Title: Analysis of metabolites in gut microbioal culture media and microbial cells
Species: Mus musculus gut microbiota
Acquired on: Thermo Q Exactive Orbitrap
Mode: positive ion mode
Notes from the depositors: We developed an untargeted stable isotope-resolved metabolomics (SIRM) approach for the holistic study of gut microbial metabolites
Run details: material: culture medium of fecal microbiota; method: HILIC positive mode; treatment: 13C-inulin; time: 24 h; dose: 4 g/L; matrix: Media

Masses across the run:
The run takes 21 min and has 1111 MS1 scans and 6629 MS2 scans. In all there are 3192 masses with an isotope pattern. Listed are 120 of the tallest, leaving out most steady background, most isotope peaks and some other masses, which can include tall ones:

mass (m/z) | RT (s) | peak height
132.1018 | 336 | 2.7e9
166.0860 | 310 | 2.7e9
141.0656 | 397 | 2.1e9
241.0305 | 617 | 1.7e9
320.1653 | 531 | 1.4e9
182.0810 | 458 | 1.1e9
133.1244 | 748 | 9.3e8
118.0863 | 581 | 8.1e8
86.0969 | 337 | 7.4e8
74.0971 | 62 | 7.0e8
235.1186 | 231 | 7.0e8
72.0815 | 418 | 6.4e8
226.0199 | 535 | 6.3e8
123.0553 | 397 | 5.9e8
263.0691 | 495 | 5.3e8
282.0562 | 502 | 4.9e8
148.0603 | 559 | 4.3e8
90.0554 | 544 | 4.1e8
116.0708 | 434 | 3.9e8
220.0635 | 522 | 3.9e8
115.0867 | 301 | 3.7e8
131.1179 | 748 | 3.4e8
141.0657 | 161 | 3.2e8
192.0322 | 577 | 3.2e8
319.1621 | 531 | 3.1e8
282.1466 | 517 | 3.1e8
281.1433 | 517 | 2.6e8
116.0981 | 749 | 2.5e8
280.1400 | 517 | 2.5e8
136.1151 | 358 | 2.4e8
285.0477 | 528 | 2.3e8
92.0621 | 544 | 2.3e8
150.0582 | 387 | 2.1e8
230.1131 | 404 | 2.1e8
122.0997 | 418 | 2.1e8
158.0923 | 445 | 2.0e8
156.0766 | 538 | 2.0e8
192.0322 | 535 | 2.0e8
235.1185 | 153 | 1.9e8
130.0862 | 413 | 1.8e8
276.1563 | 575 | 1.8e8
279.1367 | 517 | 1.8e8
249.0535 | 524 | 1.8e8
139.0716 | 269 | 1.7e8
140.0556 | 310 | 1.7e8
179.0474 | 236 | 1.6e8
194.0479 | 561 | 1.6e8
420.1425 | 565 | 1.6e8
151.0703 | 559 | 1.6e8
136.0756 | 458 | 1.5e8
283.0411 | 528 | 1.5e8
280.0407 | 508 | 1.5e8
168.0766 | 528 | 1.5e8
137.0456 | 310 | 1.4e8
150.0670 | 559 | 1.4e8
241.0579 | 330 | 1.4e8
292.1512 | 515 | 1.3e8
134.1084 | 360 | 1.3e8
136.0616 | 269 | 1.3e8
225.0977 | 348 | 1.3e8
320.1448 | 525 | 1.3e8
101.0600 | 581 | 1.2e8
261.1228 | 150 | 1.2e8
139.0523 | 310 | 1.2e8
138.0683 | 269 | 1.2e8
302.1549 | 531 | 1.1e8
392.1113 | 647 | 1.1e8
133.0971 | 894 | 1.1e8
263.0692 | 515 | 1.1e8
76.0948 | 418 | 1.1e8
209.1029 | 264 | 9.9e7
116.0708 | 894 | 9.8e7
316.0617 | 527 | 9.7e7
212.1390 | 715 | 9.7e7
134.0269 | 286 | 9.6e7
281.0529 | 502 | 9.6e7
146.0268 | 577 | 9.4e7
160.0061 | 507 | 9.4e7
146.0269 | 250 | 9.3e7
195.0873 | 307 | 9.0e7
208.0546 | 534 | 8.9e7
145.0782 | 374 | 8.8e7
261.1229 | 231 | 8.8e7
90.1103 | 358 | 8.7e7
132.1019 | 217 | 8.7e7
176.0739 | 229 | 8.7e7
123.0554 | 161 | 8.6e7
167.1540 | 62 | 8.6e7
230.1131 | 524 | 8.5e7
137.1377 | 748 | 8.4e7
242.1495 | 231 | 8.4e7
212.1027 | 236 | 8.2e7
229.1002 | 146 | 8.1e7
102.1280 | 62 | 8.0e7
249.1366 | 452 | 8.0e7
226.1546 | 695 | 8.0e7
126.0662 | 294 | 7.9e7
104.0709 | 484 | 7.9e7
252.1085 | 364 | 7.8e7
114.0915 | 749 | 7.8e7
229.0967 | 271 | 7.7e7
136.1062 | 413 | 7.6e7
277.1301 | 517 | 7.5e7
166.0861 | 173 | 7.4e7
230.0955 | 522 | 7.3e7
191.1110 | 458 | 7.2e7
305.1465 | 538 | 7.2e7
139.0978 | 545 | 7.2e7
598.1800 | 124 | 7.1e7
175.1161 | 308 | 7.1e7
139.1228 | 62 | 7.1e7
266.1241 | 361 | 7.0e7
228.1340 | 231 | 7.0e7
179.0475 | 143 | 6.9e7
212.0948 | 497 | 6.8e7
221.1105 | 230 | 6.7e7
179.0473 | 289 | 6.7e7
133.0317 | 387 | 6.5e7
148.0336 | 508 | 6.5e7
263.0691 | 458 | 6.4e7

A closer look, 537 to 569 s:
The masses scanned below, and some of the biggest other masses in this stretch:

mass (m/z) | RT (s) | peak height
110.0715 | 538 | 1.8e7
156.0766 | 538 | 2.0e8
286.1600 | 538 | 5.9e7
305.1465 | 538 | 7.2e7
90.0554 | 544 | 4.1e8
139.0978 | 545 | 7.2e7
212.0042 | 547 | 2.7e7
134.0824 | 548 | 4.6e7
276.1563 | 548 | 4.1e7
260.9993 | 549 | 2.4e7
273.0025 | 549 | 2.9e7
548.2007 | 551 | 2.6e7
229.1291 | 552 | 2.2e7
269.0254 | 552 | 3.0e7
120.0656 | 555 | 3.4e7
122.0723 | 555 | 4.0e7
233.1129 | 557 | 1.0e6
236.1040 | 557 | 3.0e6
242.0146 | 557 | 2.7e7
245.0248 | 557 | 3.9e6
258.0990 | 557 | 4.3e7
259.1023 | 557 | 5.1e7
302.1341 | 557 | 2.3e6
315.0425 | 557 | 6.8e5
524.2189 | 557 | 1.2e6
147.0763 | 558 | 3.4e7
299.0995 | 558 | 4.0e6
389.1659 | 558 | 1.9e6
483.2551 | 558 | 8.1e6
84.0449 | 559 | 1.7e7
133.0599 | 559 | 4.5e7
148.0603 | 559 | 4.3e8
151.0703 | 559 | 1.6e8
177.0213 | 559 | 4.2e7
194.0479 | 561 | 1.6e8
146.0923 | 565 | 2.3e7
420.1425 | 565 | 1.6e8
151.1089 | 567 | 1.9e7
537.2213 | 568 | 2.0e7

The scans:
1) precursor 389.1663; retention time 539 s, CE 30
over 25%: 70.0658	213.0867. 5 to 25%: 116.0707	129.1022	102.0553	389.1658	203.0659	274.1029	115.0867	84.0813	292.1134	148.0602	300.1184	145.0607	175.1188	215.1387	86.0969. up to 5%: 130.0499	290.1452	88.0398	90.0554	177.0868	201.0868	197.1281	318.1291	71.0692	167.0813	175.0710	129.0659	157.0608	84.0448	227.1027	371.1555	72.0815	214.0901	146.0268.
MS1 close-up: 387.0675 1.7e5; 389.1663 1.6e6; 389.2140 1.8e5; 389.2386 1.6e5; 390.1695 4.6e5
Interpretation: C15H25N4O8+; most likely C15H24N4O8 as [M+H]+. No structure assigned.
Ranked candidates for C15H24N4O8 [M+H]+: CC(NC(=O)C(CO)NC(=O)C(CC(=O)O)NC(=O)C1CCCN1)C(=O)O (in silico): 12% | something else: 88%

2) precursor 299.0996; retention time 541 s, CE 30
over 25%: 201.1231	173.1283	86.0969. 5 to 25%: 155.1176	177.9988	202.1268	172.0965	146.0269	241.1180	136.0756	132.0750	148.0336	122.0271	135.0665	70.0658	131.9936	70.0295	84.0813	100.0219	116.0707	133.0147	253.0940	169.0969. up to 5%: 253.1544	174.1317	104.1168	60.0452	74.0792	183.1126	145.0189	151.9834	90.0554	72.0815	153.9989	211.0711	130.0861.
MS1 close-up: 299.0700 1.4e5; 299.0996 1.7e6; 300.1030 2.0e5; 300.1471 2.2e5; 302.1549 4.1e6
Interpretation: C9H20N2O7P+; most likely C9H19N2O7P as [M+H]+. No structure assigned. Likely class: Carboxylic acids and derivatives.

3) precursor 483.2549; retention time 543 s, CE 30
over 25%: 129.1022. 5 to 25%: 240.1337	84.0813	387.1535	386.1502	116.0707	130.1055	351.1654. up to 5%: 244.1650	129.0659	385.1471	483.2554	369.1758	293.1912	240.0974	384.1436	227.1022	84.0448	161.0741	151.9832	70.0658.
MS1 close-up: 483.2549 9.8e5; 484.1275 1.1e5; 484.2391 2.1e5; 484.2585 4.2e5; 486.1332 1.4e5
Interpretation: C21H35N6O7+; most likely C21H34N6O7 as [M+H]+. No structure assigned.
Ranked candidates for C21H34N6O7 [M+H]+: NCCCCC(NC(=O)C(CCC(N)=O)NC(=O)C1CCC(=O)N1)C(=O)N1CCCC1C(=O)O (in silico): 20% | something else: 80%

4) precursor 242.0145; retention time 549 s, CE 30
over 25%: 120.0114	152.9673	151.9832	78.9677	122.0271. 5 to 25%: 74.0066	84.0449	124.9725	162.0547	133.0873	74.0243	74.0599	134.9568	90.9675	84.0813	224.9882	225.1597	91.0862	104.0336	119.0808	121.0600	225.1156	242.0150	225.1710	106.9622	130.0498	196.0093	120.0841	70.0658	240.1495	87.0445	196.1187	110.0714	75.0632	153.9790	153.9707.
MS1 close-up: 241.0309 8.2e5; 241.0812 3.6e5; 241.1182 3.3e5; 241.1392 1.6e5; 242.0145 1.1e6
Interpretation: C6H12NO5S2+; most likely C6H11NO5S2 as [M+H]+. No structure assigned. Likely class: Carboxylic acids and derivatives.
Ranked candidates for C6H11NO5S2 [M+H]+: 3-Mercaptolactate-cysteine disulfide, NC(CSSCC(O)C(=O)O)C(=O)O: 32% | something else: 68%

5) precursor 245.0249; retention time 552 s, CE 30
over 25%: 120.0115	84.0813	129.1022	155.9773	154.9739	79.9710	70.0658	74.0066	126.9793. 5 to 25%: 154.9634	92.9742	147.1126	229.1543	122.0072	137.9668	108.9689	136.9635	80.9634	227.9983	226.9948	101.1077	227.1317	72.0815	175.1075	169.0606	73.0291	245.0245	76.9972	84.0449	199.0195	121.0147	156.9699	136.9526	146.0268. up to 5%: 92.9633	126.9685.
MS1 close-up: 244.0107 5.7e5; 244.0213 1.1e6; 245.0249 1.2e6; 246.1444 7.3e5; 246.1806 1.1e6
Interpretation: Fragments with one fitting formula: 84.0449 C4H6NO+, 73.0291 C3H5O2+, 70.0658 C4H8N+. Commonly read as 70.0658 (proline immonium), though other structures fit.

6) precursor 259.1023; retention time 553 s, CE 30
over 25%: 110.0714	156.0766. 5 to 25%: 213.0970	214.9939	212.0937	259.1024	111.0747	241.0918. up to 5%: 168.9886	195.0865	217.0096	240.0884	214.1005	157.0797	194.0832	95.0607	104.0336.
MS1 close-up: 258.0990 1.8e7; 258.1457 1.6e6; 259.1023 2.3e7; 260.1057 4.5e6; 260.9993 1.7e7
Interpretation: Neutral losses: CH2O2 to 213.0970. Fragments with one fitting formula: 156.0766 C6H10N3O2+, 110.0714 C5H8N3+. Commonly read as 110.0714 (histidine immonium), though other structures fit. Tentative formulas, best first: C9H15N4O5+, score 0.32.

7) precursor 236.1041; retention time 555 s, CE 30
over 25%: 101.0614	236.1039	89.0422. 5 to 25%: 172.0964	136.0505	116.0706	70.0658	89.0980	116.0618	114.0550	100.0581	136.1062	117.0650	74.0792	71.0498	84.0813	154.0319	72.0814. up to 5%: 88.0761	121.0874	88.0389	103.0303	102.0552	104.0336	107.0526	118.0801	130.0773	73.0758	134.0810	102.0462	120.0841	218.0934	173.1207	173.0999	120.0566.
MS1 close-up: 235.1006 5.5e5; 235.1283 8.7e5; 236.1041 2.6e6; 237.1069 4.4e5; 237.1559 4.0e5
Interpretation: Fragments with one fitting formula: 116.0706 C5H10NO2+, 114.0550 C5H8NO2+, 84.0813 C5H10N+, 71.0498 C4H7O+, 70.0658 C4H8N+.

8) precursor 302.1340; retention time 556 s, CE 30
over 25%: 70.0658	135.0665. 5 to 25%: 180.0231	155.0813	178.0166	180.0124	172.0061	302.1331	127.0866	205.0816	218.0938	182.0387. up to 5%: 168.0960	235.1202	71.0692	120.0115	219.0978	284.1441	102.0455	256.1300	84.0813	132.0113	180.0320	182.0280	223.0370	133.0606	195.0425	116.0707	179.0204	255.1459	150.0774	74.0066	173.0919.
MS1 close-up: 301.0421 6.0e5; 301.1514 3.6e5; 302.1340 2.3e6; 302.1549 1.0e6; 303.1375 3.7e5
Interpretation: C12H20N3O6+; most likely C12H19N3O6 as [M+H]+. No structure assigned.

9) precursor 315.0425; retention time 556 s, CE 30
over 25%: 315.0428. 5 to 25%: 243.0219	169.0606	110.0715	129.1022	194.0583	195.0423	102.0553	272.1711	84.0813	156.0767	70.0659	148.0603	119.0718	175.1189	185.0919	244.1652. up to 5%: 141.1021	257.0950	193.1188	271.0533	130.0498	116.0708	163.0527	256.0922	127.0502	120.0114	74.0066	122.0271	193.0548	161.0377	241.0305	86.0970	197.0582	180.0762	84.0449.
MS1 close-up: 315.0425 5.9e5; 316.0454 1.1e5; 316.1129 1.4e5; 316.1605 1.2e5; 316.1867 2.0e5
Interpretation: Neutral losses: CO2 to 271.0533. Fragments with one fitting formula: 130.0498 C5H8NO3+, 127.0502 C5H7N2O2+, 110.0715 C5H8N3+, 102.0553 C4H8NO2+, 84.0813 C5H10N+. Commonly read as 110.0715 (histidine immonium), 84.0813 (lysine or pipecolate immonium), though other structures fit.

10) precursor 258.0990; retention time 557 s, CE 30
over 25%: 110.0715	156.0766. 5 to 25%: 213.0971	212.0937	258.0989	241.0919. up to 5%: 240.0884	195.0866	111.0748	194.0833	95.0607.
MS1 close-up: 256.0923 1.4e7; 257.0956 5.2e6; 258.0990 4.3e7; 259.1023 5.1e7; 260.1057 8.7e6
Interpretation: Neutral losses: CH2O2 to 212.0937. Fragments with one fitting formula: 156.0766 C6H10N3O2+, 110.0715 C5H8N3+. Commonly read as 110.0715 (histidine immonium), though other structures fit.

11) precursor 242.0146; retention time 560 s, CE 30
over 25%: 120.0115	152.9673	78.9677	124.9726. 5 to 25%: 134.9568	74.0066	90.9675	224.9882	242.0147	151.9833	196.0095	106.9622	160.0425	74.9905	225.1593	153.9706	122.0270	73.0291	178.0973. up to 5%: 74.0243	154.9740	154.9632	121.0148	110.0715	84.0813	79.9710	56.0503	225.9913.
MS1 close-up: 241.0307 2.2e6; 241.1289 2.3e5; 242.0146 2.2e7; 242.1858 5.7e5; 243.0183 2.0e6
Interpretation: Neutral losses: NH3 to 224.9882, CH2O2 to 196.0095. [M+H]+ of C6H11NO5S2, probably 3-Mercaptolactate-cysteine disulfide, NC(CSSCC(O)C(=O)O)C(=O)O. Likely class: Carboxylic acids and derivatives.
Ranked candidates for C6H11NO5S2 [M+H]+: 3-Mercaptolactate-cysteine disulfide, NC(CSSCC(O)C(=O)O)C(=O)O: 73% | something else: 27%

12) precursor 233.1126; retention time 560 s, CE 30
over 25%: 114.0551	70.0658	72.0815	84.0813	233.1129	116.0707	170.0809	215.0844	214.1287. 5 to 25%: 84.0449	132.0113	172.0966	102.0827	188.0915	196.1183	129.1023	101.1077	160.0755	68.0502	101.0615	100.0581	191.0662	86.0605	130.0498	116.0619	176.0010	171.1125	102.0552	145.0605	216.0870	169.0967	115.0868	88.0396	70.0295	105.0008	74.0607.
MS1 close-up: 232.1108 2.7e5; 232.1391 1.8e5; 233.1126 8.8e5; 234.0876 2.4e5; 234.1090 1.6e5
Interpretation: Neutral losses: CH3NO to 188.0915. Ion formula probably C9H17N2O5+. Likely class: Carboxylic acids and derivatives.

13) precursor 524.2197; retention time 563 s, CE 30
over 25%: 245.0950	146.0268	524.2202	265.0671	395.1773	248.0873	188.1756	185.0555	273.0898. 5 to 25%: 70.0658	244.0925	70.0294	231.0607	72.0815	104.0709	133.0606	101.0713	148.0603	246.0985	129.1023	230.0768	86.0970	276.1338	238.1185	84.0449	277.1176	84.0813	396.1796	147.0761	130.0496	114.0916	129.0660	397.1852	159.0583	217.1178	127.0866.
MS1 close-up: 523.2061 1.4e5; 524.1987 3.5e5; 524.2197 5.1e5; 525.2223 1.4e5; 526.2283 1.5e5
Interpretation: Neutral losses: C5H7NO3 to 395.1773. Fragments with one fitting formula: 104.0709 C4H10NO2+, 101.0713 C4H9N2O+, 72.0815 C4H10N+, 70.0658 C4H8N+, 70.0294 C3H4NO+. Commonly read as 70.0658 (proline immonium), though other structures fit.

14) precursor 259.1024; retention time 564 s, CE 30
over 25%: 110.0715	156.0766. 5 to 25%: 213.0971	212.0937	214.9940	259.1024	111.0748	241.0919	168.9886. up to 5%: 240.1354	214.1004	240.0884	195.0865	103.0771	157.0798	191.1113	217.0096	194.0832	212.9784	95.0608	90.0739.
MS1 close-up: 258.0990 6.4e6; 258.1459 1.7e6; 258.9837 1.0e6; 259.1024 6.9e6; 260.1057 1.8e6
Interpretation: Neutral losses: CH2O2 to 213.0971. Fragments with one fitting formula: 156.0766 C6H10N3O2+, 110.0715 C5H8N3+. Commonly read as 110.0715 (histidine immonium), though other structures fit.

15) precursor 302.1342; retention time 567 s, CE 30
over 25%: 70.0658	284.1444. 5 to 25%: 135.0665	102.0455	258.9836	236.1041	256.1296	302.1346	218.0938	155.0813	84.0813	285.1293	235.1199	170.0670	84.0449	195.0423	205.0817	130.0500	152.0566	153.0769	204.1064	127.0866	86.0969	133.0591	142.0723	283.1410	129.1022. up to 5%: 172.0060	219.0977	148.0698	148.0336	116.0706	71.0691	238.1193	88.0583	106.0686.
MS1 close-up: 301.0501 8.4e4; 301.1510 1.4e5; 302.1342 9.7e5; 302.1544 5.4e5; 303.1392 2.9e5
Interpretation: C12H20N3O6+; most likely C12H19N3O6 as [M+H]+. No structure assigned.
Ranked candidates for C12H19N3O6 [M+H]+: Pro-Gly-Glu, O=C(O)CCC(NC(=O)CNC(=O)C1CCCN1)C(=O)O: 10% | something else: 90%

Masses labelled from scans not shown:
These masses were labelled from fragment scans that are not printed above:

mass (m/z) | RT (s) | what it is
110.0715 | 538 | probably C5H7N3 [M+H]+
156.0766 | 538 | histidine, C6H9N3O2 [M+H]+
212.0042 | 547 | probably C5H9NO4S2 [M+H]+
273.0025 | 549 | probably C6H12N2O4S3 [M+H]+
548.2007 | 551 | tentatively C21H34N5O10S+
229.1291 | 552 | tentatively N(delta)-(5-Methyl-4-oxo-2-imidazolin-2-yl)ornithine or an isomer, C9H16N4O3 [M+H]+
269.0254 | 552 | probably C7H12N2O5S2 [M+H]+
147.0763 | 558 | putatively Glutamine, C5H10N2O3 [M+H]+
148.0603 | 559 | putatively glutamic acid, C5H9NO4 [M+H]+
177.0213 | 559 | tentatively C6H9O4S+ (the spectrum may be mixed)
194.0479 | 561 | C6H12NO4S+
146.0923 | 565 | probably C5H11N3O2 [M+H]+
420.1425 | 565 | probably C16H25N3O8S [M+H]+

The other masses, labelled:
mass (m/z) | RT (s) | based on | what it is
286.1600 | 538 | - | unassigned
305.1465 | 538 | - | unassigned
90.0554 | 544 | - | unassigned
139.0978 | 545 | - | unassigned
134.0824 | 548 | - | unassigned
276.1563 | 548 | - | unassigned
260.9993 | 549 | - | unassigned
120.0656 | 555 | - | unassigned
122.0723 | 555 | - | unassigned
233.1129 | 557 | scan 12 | tentatively C9H17N2O5+
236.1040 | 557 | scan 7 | unassigned
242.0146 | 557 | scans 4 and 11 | likely 3-Mercaptolactate-cysteine disulfide, C6H11NO5S2 [M+H]+
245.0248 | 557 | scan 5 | unassigned
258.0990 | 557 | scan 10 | unassigned
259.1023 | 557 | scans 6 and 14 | unassigned
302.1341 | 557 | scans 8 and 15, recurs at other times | probably C12H19N3O6 [M+H]+ (perhaps background, or a peak's tail)
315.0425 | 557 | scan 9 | unassigned
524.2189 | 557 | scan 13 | unassigned
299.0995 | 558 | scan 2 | probably C9H19N2O7P [M+H]+
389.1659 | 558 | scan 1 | probably C15H24N4O8 [M+H]+
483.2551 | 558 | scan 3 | probably C21H34N6O7 [M+H]+
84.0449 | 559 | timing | probably an in-source fragment of the molecule that gives 242.0146 (likely 3-Mercaptolactate-cysteine disulfide)
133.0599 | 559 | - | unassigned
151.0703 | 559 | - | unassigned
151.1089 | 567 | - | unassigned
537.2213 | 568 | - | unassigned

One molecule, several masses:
- At 557 s, 2 masses probably come from one molecule, likely 3-Mercaptolactate-cysteine disulfide (C6H11NO5S2): 242.0146 [M+H]+ and 84.0449 fragment.